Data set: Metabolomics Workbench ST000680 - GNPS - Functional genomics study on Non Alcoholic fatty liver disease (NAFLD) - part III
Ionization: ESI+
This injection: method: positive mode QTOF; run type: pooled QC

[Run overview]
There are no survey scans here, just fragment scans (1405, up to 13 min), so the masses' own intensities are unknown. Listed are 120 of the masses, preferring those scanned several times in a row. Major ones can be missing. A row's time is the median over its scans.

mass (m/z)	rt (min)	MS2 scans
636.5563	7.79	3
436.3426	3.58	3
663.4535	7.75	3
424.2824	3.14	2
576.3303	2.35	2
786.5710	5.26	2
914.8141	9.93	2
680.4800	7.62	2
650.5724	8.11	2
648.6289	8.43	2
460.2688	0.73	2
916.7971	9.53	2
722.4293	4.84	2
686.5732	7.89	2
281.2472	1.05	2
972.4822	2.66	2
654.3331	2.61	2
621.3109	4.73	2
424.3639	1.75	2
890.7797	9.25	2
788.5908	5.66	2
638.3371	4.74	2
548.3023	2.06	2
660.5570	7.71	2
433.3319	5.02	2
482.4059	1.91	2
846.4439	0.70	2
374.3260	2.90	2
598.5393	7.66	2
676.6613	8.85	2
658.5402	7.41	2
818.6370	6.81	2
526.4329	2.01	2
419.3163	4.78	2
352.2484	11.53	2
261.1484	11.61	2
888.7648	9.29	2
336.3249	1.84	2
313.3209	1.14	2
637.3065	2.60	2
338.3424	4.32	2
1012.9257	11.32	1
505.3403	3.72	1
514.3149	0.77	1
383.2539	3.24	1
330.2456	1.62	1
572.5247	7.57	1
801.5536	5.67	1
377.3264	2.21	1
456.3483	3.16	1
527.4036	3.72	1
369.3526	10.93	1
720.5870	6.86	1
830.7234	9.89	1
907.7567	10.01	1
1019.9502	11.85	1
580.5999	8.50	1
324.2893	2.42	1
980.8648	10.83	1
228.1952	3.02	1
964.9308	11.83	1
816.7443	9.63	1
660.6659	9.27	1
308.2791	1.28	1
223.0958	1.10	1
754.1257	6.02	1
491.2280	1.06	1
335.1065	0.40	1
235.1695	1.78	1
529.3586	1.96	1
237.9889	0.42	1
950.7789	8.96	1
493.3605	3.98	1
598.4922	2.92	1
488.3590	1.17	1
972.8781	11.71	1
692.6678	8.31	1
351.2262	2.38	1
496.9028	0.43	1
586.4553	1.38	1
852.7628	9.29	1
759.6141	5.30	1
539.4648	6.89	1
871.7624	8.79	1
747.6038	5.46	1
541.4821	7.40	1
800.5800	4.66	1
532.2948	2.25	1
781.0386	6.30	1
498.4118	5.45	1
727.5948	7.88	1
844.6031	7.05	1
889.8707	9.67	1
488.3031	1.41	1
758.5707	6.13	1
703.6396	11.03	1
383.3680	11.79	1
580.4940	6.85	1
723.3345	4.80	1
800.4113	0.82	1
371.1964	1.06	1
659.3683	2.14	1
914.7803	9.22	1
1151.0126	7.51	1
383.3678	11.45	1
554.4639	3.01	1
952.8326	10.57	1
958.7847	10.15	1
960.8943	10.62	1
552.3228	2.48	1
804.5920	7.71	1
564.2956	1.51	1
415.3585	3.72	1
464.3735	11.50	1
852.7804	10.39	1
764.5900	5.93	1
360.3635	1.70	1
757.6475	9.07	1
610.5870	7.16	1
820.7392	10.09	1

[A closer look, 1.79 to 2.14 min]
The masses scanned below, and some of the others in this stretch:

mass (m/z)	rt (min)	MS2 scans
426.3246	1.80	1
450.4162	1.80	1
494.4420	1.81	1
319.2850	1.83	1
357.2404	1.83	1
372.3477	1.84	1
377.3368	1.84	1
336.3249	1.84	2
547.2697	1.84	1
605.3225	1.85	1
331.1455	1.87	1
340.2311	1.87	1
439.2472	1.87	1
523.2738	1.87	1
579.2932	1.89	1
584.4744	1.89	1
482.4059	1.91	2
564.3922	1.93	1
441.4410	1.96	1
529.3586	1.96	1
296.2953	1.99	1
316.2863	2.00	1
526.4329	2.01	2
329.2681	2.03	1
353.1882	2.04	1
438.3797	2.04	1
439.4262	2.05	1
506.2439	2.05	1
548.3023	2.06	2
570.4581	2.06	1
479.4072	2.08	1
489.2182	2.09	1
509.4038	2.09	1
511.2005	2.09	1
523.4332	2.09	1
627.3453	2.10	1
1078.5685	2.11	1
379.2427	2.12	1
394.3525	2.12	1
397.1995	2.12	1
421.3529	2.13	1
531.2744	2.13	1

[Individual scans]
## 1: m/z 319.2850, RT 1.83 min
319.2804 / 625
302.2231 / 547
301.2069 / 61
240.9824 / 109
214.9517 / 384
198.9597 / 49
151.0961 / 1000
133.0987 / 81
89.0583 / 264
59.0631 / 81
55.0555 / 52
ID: C18H39O4+; most likely C18H38O4 as [M+H]+. No structure assigned.

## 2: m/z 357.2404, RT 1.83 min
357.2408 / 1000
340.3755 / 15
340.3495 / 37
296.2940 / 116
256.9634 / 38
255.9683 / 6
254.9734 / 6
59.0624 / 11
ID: Comes out with scan 1, and together they fit one molecule, C18H38O4, as [M+H]+ there and [M+K]+ here. So this ion is probably C18H38KO4+.

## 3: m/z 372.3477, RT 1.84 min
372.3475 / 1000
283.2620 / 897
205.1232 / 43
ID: Composition C22H46NO3+; not identified further.
Peak formulas, by exact mass: 283.2620 C18H35O2+ loss of C4H11NO; 372.3475 C22H46NO3+ precursor

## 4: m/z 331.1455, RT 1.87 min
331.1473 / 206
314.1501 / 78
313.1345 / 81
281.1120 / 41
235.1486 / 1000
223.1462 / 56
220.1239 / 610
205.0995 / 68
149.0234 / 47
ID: Tentative formulas, best first: C19H24O3P+, score 0.41. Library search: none.

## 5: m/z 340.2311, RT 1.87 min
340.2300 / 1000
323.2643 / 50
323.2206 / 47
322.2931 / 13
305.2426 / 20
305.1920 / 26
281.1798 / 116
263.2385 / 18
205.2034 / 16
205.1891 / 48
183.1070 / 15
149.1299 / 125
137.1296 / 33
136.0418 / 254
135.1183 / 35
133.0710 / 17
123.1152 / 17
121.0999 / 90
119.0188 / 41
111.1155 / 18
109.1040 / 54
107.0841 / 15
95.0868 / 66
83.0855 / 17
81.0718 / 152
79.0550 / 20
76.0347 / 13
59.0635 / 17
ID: Composition C19H34NO2S+; not identified further. This scan alone may not settle the call.

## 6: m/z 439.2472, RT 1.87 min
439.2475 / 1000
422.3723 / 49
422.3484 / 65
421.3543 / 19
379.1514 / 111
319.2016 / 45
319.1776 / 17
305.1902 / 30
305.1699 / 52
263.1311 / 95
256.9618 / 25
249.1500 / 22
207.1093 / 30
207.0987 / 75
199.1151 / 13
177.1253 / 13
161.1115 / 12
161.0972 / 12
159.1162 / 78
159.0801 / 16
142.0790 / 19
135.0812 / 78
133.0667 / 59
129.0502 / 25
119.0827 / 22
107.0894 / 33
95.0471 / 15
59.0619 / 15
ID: Fragments with one fitting formula: 159.1162 C12H15+, 135.0812 C9H11O+. No formula scored well. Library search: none.

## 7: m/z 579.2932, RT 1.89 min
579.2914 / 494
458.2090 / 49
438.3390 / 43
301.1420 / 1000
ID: Best ion formula, uncertain: C32H44NaO8+. This scan alone may not settle the call.

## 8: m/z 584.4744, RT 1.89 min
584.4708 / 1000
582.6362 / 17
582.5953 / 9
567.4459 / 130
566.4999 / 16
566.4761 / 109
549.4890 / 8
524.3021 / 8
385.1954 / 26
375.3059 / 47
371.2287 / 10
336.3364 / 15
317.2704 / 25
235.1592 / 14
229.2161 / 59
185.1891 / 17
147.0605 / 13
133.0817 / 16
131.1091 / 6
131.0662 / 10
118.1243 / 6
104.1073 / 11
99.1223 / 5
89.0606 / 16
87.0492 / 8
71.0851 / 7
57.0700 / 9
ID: Best ion formula, uncertain: C30H66NO9+. The call may need more than this one scan.

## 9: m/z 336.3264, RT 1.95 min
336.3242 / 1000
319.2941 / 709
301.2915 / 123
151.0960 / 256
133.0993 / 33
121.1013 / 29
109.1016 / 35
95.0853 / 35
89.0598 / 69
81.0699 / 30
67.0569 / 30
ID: Best ion formula, uncertain: C22H42NO+.

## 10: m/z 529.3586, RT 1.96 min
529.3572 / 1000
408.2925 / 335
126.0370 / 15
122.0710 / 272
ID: C30H49N4O2S+; most likely C30H49N4O2S as [M]+. No structure assigned. Likely class: Diazines.
Candidates for C30H49N4O2S [M]+, with the chance of each: 0.14 CCCCCCCCC=CCCCCCCCC(=O)OCCc1sc[n+](Cc2cnc(C)nc2N)c1C (in silico); 0.86 none of these
Peak formulas, by exact mass: 122.0710 C6H8N3+; 126.0370 C6H8NS+; 408.2925 C24H42NO2S+; 529.3572 C30H49N4O2S+ precursor

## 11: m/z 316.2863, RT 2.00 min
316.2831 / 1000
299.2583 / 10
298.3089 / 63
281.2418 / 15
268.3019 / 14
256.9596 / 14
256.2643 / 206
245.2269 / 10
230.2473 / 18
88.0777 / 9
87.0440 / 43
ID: Composition C18H38NO3+; not identified further.
Peak formulas, by exact mass: 87.0440 C4H7O2+; 230.2473 C14H32NO+ loss of C4H6O2; 245.2269 C18H29+; 256.2643 C16H34NO+ loss of C2H4O2; 299.2583 C18H35O3+ loss of NH3; 316.2831 C18H38NO3+ precursor

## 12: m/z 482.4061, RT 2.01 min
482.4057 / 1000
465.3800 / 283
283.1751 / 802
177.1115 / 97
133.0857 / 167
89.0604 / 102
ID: C25H56NO7+; most likely C25H52O7 as [M+NH4]+. No structure assigned. Likely class: Organooxygen compounds.
Candidates for C25H52O7 [M+NH4]+, with the chance of each: 0.22 CCCCCCCCCCCCCOCCOCCOCCOCCOCCOCCO; 0.10 CCCCCCCCCCCC(C)OCCOCCOCCOCCOCCOCCO (in silico); 0.68 none of these
Peak formulas, by exact mass: 283.1751 C12H27O7+; 465.3800 C25H53O7+ loss of NH3; 482.4057 C25H56NO7+ precursor

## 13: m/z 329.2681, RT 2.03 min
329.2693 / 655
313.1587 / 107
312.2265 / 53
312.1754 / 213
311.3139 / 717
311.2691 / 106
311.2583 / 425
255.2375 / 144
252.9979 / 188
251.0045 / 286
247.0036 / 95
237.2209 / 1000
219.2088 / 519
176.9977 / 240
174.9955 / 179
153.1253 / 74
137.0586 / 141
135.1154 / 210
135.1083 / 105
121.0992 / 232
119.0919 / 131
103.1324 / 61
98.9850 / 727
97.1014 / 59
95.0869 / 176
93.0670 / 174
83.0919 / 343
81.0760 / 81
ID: Tentatively the lipid MG 16:1 (C19H36O4, [M+H]+).

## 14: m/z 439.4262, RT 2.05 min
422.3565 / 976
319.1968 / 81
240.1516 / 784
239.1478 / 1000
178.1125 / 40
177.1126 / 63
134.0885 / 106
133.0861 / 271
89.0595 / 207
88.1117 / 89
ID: Fragments with one fitting formula: 133.0861 C6H13O3+, 89.0595 C4H9O2+, 88.1117 C5H14N+. Often a marker: 133.0861 (polyethylene glycol unit), 89.0595 (polyethylene glycol unit); isomers are possible. No formula scored well. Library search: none.

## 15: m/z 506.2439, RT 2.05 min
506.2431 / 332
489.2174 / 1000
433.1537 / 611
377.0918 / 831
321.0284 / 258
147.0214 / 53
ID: C23H42NO7P2+; most likely C23H38O7P2 as [M+NH4]+. No structure assigned.
Candidates for C23H38O7P2 [M+NH4]+, with the chance of each: 0.18 CC(C)(C)c1cc(C(C)(C)C)c(OP2OCC3(CO2)COP(=O)(O)OC3)c(C(C)(C)C)c1 (in silico); 0.82 none of these
Peak formulas, by exact mass: 147.0214 C5H8O3P+; 321.0284 C11H15O7P2+; 377.0918 C15H23O7P2+; 433.1537 C19H31O7P2+ loss of C4H11N; 489.2174 C23H39O7P2+ loss of NH3; 506.2431 C23H42NO7P2+ precursor

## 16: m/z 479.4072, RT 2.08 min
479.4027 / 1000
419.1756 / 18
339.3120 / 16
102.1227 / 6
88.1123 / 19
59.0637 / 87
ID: Best ion formula, uncertain: C25H55N2O6+. This ion alone may not settle the call.

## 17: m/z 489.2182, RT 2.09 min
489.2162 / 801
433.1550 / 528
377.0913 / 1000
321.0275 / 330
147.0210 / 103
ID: Appears at about the same time as scan 15, and together they fit one molecule, C23H38O7P2, as [M+NH4]+ there and [M+H]+ here. That would make the ion C23H39O7P2+.
Peak formulas, by exact mass: 147.0210 C5H8O3P+; 321.0275 C11H15O7P2+; 377.0913 C15H23O7P2+; 433.1550 C19H31O7P2+ loss of C4H8; 489.2162 C23H39O7P2+ precursor

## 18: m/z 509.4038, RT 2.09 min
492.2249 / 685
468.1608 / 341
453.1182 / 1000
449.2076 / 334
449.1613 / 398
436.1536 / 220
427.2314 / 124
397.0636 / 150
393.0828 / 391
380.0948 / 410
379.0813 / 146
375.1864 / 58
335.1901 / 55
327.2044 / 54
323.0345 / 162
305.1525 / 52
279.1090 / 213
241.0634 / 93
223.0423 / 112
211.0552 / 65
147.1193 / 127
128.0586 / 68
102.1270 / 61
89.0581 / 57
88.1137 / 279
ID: Best ion formula, uncertain: C27H57O8+. This ion alone may not settle the call.

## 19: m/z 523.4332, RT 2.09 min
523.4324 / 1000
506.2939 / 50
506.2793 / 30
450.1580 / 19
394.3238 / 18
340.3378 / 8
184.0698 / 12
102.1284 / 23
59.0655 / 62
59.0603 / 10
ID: Fragments with one fitting formula: 102.1284 C6H16N+, 59.0603 C2H7N2+. No formula scored well. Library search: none.

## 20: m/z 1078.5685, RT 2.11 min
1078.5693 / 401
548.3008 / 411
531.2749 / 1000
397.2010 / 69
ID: Best ion formula, uncertain: C66H80NO12+. This ion alone may not settle the call. Some main peaks are unassigned, so the spectrum may be mixed.

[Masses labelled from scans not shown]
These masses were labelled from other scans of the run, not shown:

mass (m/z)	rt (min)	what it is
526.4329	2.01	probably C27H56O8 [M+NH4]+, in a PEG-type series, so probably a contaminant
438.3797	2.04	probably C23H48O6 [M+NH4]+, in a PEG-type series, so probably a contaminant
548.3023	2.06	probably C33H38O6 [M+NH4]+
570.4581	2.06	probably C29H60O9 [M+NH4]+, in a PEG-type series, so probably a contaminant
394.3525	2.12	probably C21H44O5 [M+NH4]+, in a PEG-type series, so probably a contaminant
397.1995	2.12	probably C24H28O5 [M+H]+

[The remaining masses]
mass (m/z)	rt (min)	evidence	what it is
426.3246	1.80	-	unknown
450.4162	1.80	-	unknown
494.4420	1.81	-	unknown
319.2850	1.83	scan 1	probably C18H38O4 [M+H]+
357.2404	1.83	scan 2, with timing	probably [M+K]+ of the molecule that gives 319.2850 (C18H38O4)
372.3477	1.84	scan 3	C22H46NO3+
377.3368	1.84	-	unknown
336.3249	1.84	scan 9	tentatively C22H42NO+
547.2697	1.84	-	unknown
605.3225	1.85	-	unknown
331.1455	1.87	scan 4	unknown
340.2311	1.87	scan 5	probably C19H34NO2S+
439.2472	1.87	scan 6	unknown
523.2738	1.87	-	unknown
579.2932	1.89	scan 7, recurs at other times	tentatively C32H44NaO8+ (perhaps background, or a peak's tail)
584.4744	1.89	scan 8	tentatively C30H66NO9+
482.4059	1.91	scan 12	probably C25H52O7 [M+NH4]+, in a PEG-type series, so probably a contaminant
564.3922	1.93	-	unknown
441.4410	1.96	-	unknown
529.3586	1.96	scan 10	probably C30H49N4O2S [M]+
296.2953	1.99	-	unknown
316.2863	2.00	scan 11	C18H38NO3+
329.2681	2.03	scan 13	tentatively MG 16:1, C19H36O4 [M+H]+
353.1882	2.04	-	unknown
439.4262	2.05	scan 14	unknown
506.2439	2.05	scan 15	probably C23H38O7P2 [M+NH4]+
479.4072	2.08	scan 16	tentatively C25H55N2O6+
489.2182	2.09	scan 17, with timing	probably [M+H]+ of the molecule that gives 506.2439 (C23H38O7P2)
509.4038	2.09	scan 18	tentatively C27H57O8+
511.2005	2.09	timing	probably [M+Na]+ of the molecule that gives 506.2439 (C23H38O7P2)
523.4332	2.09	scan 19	unknown
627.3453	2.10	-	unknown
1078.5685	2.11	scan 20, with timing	probably [2M+NH4]+ of the molecule that gives 548.3023 (C33H38O6)
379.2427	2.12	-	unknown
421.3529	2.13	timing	probably [M+H]+ of the molecule that gives 438.3797 (C23H48O6), in a PEG-type series, so probably a contaminant
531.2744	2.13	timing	probably [M+H]+ of the molecule that gives 548.3023 (C33H38O6)

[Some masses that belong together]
- At 1.83 min, 2 masses probably come from one molecule, C18H38O4: 319.2850 [M+H]+ and 357.2404 [M+K]+.
- At 2.04 min, 2 masses probably come from one molecule, C23H48O6, in a PEG-type series, so probably a contaminant: 438.3797 [M+NH4]+ and 421.3529 [M+H]+.
- At 2.05 min, 3 masses probably come from one molecule, C23H38O7P2: 506.2439 [M+NH4]+, 489.2182 [M+H]+ and 511.2005 [M+Na]+.
- At 2.06 min, 3 masses probably come from one molecule, C33H38O6: 548.3023 [M+NH4]+, 531.2744 [M+H]+ and 1078.5685 [2M+NH4]+.